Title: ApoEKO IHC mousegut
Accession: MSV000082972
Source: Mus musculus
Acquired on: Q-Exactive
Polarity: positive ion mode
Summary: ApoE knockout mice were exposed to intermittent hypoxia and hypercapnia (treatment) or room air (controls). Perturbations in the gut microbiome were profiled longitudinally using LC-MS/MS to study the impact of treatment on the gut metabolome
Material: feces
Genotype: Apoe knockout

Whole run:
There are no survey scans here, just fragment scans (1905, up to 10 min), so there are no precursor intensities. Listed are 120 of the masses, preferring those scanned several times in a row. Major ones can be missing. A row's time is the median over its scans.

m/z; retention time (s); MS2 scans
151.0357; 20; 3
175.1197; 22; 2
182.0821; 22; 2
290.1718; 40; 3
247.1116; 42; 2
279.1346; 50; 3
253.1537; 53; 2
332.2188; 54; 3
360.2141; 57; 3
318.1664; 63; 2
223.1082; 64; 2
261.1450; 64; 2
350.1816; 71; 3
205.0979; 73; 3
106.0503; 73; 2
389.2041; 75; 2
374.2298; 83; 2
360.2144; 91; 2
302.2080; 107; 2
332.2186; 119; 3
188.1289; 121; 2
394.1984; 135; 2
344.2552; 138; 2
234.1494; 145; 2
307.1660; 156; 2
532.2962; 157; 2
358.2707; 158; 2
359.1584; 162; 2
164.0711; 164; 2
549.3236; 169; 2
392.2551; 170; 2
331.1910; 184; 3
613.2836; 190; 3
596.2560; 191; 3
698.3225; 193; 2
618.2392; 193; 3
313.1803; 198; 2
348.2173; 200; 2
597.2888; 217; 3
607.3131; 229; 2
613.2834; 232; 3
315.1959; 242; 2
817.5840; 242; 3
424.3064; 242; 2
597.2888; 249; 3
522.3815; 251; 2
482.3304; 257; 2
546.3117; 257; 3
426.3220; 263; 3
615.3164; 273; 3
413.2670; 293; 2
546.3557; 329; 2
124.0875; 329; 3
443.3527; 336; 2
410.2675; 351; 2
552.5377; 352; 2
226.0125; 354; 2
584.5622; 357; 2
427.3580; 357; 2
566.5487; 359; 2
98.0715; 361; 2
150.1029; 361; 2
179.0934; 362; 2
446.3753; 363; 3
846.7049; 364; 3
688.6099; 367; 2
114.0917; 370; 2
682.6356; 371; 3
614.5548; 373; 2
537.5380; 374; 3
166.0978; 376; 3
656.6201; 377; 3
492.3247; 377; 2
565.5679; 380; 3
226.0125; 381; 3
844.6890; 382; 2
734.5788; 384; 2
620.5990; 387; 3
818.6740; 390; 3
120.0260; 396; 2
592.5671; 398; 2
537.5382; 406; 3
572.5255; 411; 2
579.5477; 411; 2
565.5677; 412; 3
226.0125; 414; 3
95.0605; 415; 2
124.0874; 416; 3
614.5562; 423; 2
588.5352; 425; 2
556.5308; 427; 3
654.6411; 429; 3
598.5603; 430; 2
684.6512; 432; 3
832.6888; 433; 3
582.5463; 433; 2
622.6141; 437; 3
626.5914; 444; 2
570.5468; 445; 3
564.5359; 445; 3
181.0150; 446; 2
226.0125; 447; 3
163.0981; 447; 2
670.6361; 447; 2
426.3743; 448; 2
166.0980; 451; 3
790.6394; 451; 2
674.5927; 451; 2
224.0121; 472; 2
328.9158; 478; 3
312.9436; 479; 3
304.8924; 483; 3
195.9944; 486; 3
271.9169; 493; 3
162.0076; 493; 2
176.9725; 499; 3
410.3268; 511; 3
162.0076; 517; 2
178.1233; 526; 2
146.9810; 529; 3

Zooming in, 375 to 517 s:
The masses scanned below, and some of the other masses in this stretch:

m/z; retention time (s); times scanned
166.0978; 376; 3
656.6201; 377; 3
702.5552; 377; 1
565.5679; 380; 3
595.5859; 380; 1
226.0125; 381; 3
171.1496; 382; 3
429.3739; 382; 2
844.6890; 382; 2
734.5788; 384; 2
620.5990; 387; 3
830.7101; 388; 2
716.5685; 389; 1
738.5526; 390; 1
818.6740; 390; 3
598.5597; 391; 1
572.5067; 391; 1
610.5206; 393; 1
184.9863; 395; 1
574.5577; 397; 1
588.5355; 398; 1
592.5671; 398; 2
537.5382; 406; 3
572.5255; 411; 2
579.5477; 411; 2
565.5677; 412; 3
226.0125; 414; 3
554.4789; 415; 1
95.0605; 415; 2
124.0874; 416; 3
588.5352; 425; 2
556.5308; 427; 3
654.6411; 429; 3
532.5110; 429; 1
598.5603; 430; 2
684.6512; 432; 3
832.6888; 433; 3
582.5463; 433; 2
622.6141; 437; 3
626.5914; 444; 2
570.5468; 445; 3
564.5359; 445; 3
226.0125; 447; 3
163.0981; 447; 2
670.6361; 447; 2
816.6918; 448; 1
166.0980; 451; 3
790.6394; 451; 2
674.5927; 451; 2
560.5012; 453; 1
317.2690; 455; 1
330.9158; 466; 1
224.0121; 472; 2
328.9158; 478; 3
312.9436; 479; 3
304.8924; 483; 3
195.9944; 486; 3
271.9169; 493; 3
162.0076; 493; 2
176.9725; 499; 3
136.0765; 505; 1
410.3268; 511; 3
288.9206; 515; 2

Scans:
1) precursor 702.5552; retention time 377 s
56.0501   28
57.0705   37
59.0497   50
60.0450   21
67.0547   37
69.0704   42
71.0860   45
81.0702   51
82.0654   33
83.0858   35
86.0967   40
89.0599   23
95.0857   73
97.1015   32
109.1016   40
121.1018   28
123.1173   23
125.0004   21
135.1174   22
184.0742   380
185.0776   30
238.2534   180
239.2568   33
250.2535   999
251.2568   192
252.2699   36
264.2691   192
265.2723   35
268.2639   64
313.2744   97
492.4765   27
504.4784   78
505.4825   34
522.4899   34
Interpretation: By mass alone: 95.0857 C7H11+, 81.0702 C6H9+, 59.0497 C3H7O+. No formula scored well. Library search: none.

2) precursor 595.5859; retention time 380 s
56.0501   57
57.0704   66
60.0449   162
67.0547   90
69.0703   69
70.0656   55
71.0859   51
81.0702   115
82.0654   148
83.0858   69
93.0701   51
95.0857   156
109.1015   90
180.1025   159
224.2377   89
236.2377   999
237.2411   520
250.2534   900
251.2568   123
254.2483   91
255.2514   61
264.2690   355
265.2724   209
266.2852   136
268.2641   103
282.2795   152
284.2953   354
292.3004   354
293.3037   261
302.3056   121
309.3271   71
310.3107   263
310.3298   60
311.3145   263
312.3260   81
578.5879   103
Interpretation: A weak lead: Cer 38:1;O2, C38H75NO3, [M+H]+. The selected precursor is its M+1 isotope peak. Estimated probability 0.64.

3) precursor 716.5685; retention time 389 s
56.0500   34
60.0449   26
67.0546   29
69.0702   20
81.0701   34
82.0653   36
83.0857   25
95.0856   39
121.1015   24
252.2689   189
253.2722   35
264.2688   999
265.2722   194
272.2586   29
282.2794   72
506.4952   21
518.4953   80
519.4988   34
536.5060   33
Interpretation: Probably HexCer 34:1;O3, C40H77NO9, as [M+H]+. Estimated probability 0.73.

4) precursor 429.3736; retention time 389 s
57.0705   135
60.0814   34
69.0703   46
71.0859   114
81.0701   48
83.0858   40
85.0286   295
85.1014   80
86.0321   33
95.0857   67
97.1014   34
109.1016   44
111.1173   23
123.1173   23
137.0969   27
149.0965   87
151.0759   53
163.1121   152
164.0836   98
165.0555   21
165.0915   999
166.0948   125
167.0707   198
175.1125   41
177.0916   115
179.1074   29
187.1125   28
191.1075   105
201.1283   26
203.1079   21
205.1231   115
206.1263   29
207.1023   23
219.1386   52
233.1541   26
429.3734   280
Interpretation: Assigned product ions: 165.0915 C10H13O2+, 163.1121 C11H15O+, 85.0286 C4H5O2+, 57.0705 C4H9+. Ion formula probably C29H49O2+. Estimated probability 0.65. Likely class: Prenol lipids.

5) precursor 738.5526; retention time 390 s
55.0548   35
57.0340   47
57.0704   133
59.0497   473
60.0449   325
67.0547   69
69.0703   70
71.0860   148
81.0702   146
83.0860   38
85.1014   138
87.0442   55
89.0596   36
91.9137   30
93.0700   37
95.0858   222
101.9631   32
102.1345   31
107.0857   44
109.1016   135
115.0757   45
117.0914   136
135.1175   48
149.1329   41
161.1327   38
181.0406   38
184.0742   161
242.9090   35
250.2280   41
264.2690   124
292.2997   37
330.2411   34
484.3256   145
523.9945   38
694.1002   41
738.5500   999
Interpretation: Comes out with scan 3, and the two masses fit one molecule, C40H77NO9, as [M+H]+ there and [M+Na]+ here. Going by this scan only: Tentative formulas, best first: C42H76NO9+, score 0.83. Top candidate: [M+H]+ of C42H75NO9. Assuming C42H76NO9+: assigned ions: 60.0449 C2H6NO+, 59.0497 C3H7O+. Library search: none.

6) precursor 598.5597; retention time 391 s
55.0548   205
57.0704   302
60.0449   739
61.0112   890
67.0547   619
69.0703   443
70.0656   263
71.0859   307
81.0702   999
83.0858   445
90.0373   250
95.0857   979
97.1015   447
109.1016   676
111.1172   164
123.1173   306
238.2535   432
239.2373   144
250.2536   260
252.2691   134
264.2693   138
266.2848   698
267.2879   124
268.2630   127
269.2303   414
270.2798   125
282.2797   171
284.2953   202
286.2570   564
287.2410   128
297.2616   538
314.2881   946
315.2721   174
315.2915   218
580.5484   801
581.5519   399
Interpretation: Losses from the precursor: H2O to 580.5484. Fragment formulas: 95.0857 C7H11+, 81.0702 C6H9+. Ion formula probably C37H76NO2S+. Estimated probability 0.62.

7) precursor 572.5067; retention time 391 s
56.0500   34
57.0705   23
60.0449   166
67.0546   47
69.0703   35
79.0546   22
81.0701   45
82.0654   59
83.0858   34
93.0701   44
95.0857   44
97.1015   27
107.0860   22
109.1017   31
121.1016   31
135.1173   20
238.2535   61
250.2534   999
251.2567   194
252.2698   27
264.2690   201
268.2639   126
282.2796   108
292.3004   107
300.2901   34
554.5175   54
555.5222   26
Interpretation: Ion formula probably C37H66NO3+. A better scan would help confirm this. Estimated probability 0.75.

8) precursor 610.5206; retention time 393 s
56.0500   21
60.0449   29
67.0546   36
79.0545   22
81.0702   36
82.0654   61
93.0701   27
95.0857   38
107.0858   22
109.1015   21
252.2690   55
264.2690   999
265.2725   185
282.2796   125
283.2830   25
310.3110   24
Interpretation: Assigned product ions: 282.2796 C18H36NO+, 264.2690 C18H34N+, 252.2690 C17H34N+, 82.0654 C5H8N+. Probably Cer 40:7;O2, C40H67NO3, as [M+H]+. Estimated probability 0.79.

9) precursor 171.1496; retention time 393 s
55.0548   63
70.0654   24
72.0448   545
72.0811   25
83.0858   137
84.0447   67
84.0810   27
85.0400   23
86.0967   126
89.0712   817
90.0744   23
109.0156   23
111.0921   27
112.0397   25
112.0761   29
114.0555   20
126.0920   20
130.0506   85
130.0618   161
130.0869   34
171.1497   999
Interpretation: Ion C9H19N2O+, likely [M+H]+ of C9H18N2O; structure open. Estimated probability 0.87.
Candidates for C9H18N2O [M+H]+, with the chance of each: 3-Cyclohexyl-1,1-dimethylurea, CN(C)C(=O)NC1CCCCC1 27% | none of these 73%

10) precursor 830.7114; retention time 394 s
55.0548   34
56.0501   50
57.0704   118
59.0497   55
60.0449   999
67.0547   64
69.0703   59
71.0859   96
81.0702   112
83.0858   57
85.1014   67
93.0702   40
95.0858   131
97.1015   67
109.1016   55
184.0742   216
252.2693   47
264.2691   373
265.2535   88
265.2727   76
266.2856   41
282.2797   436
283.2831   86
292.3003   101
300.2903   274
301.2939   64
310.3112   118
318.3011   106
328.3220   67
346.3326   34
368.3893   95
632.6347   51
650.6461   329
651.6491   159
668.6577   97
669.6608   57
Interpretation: Fragments: 282.2797 C18H36NO+, 264.2691 C18H34N+, 60.0449 C2H6NO+. Ion C48H96NO9+, likely [M+H]+ of C48H95NO9; structure open. Estimated probability 0.71.

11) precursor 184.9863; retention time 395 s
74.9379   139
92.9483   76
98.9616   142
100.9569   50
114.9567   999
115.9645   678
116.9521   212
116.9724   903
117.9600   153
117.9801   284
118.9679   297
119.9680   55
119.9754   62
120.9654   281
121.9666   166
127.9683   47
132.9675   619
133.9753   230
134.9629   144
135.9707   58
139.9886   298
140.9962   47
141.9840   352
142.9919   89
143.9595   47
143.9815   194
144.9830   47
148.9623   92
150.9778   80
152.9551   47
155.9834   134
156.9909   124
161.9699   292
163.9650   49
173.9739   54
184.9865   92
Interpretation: Likely inorganic or metal-containing ion. Estimated probability 0.80.

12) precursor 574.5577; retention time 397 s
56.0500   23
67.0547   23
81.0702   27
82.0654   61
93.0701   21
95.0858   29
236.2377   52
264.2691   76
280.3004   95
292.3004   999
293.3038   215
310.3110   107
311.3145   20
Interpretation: A weak lead: Cer 38:2;O2, C38H73NO3, [M+H-H2O]+. Estimated probability 0.64.

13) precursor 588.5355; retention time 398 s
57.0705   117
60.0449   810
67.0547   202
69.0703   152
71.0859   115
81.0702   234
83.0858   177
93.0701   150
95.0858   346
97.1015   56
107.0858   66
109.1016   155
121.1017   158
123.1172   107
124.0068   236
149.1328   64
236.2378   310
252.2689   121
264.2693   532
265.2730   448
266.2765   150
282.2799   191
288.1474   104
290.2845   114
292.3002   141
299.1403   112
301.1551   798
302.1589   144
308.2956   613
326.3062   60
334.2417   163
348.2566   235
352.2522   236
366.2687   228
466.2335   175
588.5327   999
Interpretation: A weak lead: Cer 36:1;O2, C36H71NO3, [M+Na]+. This ion alone may not settle the call. Estimated probability 0.53.

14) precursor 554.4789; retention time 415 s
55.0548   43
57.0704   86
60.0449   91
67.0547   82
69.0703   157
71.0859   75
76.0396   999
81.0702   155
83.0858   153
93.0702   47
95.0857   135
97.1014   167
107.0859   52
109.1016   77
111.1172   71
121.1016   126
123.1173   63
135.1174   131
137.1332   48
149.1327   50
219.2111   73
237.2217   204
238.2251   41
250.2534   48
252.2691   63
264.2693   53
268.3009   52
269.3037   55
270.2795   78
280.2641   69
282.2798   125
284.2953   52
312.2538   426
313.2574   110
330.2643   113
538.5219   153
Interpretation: Fragments: 312.2538 C18H34NO3+, 237.2217 C16H29O+, 97.1014 C7H13+, 76.0396 C2H6NO2+. Ion C33H64NO5+, likely [M+H]+ of C33H63NO5; structure open. Estimated probability 0.97. Likely class: Carboxylic acids and derivatives.
Candidates for C33H63NO5 [M+H]+, with the chance of each: Topostin B-553, CCCCCCCCCCCCCC(CC(=O)NCC(=O)O)OC(=O)CCCCCCCCCCCC(C)C 15% | CC(C)CCCCCCCCCCCC(=O)OC(CCCCCCCCCCC(C)C)CC(=O)NCC(=O)O 12% | none of these 73%

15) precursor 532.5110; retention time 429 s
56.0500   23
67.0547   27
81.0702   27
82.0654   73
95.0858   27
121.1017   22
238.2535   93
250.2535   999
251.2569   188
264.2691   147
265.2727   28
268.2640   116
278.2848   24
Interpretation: Assigned ions: 268.2640 C17H34NO+, 264.2691 C18H34N+, 250.2535 C17H32N+, 238.2535 C16H32N+. Ion C35H66NO2+, likely [M+H-H2O]+ of C35H67NO3; structure open. Estimated probability 0.99. Likely class: Sphingolipids.

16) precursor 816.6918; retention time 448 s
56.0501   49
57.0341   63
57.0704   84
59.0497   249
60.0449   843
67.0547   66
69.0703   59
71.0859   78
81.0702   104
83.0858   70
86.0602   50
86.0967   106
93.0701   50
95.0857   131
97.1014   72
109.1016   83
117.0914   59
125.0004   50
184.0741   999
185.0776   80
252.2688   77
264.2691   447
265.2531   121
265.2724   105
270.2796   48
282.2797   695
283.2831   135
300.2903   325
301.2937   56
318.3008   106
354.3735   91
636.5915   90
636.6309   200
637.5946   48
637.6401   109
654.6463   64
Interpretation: Losses from the precursor: C6H12O6 to 636.6309. By mass alone: 95.0857 C7H11+, 86.0967 C5H12N+, 81.0702 C6H9+, 60.0449 C2H6NO+, 59.0497 C3H7O+. No formula scored well. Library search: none.

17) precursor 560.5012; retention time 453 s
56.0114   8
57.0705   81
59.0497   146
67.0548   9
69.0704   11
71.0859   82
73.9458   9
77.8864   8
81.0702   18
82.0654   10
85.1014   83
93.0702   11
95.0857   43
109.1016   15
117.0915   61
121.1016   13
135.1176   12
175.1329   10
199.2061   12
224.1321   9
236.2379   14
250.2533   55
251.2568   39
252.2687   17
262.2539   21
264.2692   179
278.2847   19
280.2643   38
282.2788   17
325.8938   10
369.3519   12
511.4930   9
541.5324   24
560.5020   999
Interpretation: Ion formula probably C34H67NNaO3+. Estimated probability 0.71.

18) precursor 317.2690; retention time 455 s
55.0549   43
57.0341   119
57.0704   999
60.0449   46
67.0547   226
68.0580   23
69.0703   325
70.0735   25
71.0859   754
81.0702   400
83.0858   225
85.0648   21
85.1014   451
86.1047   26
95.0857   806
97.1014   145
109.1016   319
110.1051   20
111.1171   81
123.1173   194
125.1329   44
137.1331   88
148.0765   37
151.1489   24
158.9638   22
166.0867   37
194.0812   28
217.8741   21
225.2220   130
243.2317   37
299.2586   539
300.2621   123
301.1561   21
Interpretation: Losses from the precursor: H2O to 299.2586. A weak lead: MG 15:0, C18H36O4, [M+H]+. Estimated probability 0.68.

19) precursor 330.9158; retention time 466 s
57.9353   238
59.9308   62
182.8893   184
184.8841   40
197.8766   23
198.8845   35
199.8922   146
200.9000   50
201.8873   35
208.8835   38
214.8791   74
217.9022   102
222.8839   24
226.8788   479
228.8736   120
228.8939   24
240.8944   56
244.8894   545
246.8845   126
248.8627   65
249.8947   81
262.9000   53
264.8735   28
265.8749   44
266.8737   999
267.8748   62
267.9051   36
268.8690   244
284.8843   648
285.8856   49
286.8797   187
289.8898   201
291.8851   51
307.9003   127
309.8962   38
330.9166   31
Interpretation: Likely inorganic or metal-containing ion. Estimated probability 0.80.

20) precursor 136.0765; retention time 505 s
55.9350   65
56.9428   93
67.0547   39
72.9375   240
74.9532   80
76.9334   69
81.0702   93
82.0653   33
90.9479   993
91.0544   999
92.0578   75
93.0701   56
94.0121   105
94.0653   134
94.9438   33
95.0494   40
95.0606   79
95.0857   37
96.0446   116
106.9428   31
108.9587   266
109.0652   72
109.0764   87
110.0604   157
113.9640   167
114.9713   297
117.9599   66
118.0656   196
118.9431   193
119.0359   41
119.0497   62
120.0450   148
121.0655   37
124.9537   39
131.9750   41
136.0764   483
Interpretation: Losses from the precursor: H2O to 118.0656, C2H2O to 94.0653, CH3NO to 91.0544. Composition C8H10NO+; not identified further.

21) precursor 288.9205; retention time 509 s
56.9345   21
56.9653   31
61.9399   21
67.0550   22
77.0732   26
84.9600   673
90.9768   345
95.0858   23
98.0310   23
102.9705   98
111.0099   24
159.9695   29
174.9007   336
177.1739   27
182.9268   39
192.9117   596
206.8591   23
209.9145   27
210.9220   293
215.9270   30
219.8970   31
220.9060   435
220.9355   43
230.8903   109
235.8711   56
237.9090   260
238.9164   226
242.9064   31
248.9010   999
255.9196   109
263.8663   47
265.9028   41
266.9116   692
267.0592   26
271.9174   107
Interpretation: Likely inorganic or metal-containing ion. Estimated probability 0.80.

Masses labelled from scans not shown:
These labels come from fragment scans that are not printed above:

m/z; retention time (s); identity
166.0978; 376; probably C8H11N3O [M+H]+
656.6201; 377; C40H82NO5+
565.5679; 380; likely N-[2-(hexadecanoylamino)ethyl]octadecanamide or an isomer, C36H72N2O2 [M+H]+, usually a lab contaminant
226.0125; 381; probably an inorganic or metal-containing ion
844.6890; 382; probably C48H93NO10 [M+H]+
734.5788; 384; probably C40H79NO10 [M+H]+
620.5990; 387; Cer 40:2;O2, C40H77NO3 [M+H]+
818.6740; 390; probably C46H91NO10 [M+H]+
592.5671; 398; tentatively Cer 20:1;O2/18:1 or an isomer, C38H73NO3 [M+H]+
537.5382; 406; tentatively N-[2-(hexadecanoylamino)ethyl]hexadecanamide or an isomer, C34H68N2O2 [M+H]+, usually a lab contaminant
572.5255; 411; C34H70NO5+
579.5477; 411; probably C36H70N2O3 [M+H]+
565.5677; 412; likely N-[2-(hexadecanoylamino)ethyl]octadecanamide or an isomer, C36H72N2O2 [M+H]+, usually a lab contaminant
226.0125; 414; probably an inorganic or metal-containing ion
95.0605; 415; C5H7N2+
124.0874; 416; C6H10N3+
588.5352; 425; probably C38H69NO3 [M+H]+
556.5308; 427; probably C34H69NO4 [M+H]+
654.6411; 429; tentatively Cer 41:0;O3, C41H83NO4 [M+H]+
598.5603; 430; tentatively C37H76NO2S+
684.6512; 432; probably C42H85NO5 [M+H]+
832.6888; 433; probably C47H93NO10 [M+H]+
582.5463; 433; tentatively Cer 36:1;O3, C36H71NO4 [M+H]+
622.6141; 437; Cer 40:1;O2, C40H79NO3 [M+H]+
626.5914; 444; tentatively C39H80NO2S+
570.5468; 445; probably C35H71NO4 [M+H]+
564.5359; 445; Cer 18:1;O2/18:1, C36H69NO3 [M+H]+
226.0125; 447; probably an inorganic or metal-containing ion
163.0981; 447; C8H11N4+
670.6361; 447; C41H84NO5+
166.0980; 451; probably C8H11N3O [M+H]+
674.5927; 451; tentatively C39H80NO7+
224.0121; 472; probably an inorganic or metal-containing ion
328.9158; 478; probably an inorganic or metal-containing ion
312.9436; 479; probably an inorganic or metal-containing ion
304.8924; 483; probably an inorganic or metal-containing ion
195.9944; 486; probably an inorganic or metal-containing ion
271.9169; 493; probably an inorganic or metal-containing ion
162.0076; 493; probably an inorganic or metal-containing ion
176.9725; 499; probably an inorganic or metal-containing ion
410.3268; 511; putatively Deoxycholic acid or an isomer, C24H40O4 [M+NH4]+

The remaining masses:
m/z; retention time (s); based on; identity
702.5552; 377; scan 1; unknown
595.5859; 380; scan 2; perhaps an isotope peak of C38H76NO3+
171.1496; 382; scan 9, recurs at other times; probably C9H18N2O [M+H]+ (perhaps background, or a peak's tail)
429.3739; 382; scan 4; tentatively C29H49O2+
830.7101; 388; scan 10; probably C48H95NO9 [M+H]+
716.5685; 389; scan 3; likely HexCer 34:1;O3, C40H77NO9 [M+H]+
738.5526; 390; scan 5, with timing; probably [M+Na]+ of the molecule that gives 716.5685 (likely HexCer 34:1;O3)
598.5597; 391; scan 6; tentatively C37H76NO2S+
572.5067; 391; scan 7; tentatively C37H66NO3+
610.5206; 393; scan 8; likely Cer 40:7;O2, C40H67NO3 [M+H]+
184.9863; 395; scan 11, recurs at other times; probably an inorganic or metal-containing ion (perhaps background, or a peak's tail)
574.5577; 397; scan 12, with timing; probably [M+H-H2O]+ of the molecule that gives 592.5671 (tentatively Cer 20:1;O2/18:1 or an isomer)
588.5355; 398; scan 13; tentatively Cer 36:1;O2, C36H71NO3 [M+Na]+
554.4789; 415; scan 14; probably C33H63NO5 [M+H]+
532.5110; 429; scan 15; probably C35H67NO3 [M+H-H2O]+
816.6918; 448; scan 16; unknown
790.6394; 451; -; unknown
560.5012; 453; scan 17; tentatively C34H67NNaO3+
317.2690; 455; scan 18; tentatively MG 15:0, C18H36O4 [M+H]+
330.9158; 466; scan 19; probably an inorganic or metal-containing ion
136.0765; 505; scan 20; probably C8H10NO+
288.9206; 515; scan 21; probably an inorganic or metal-containing ion

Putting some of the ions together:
- At 389 s, 2 masses probably come from one molecule, likely HexCer 34:1;O3 (C40H77NO9): 716.5685 [M+H]+ and 738.5526 [M+Na]+.
- At 398 s, 2 masses probably come from one molecule, tentatively Cer 20:1;O2/18:1 or an isomer (C38H73NO3): 592.5671 [M+H]+ and 574.5577 [M+H-H2O]+.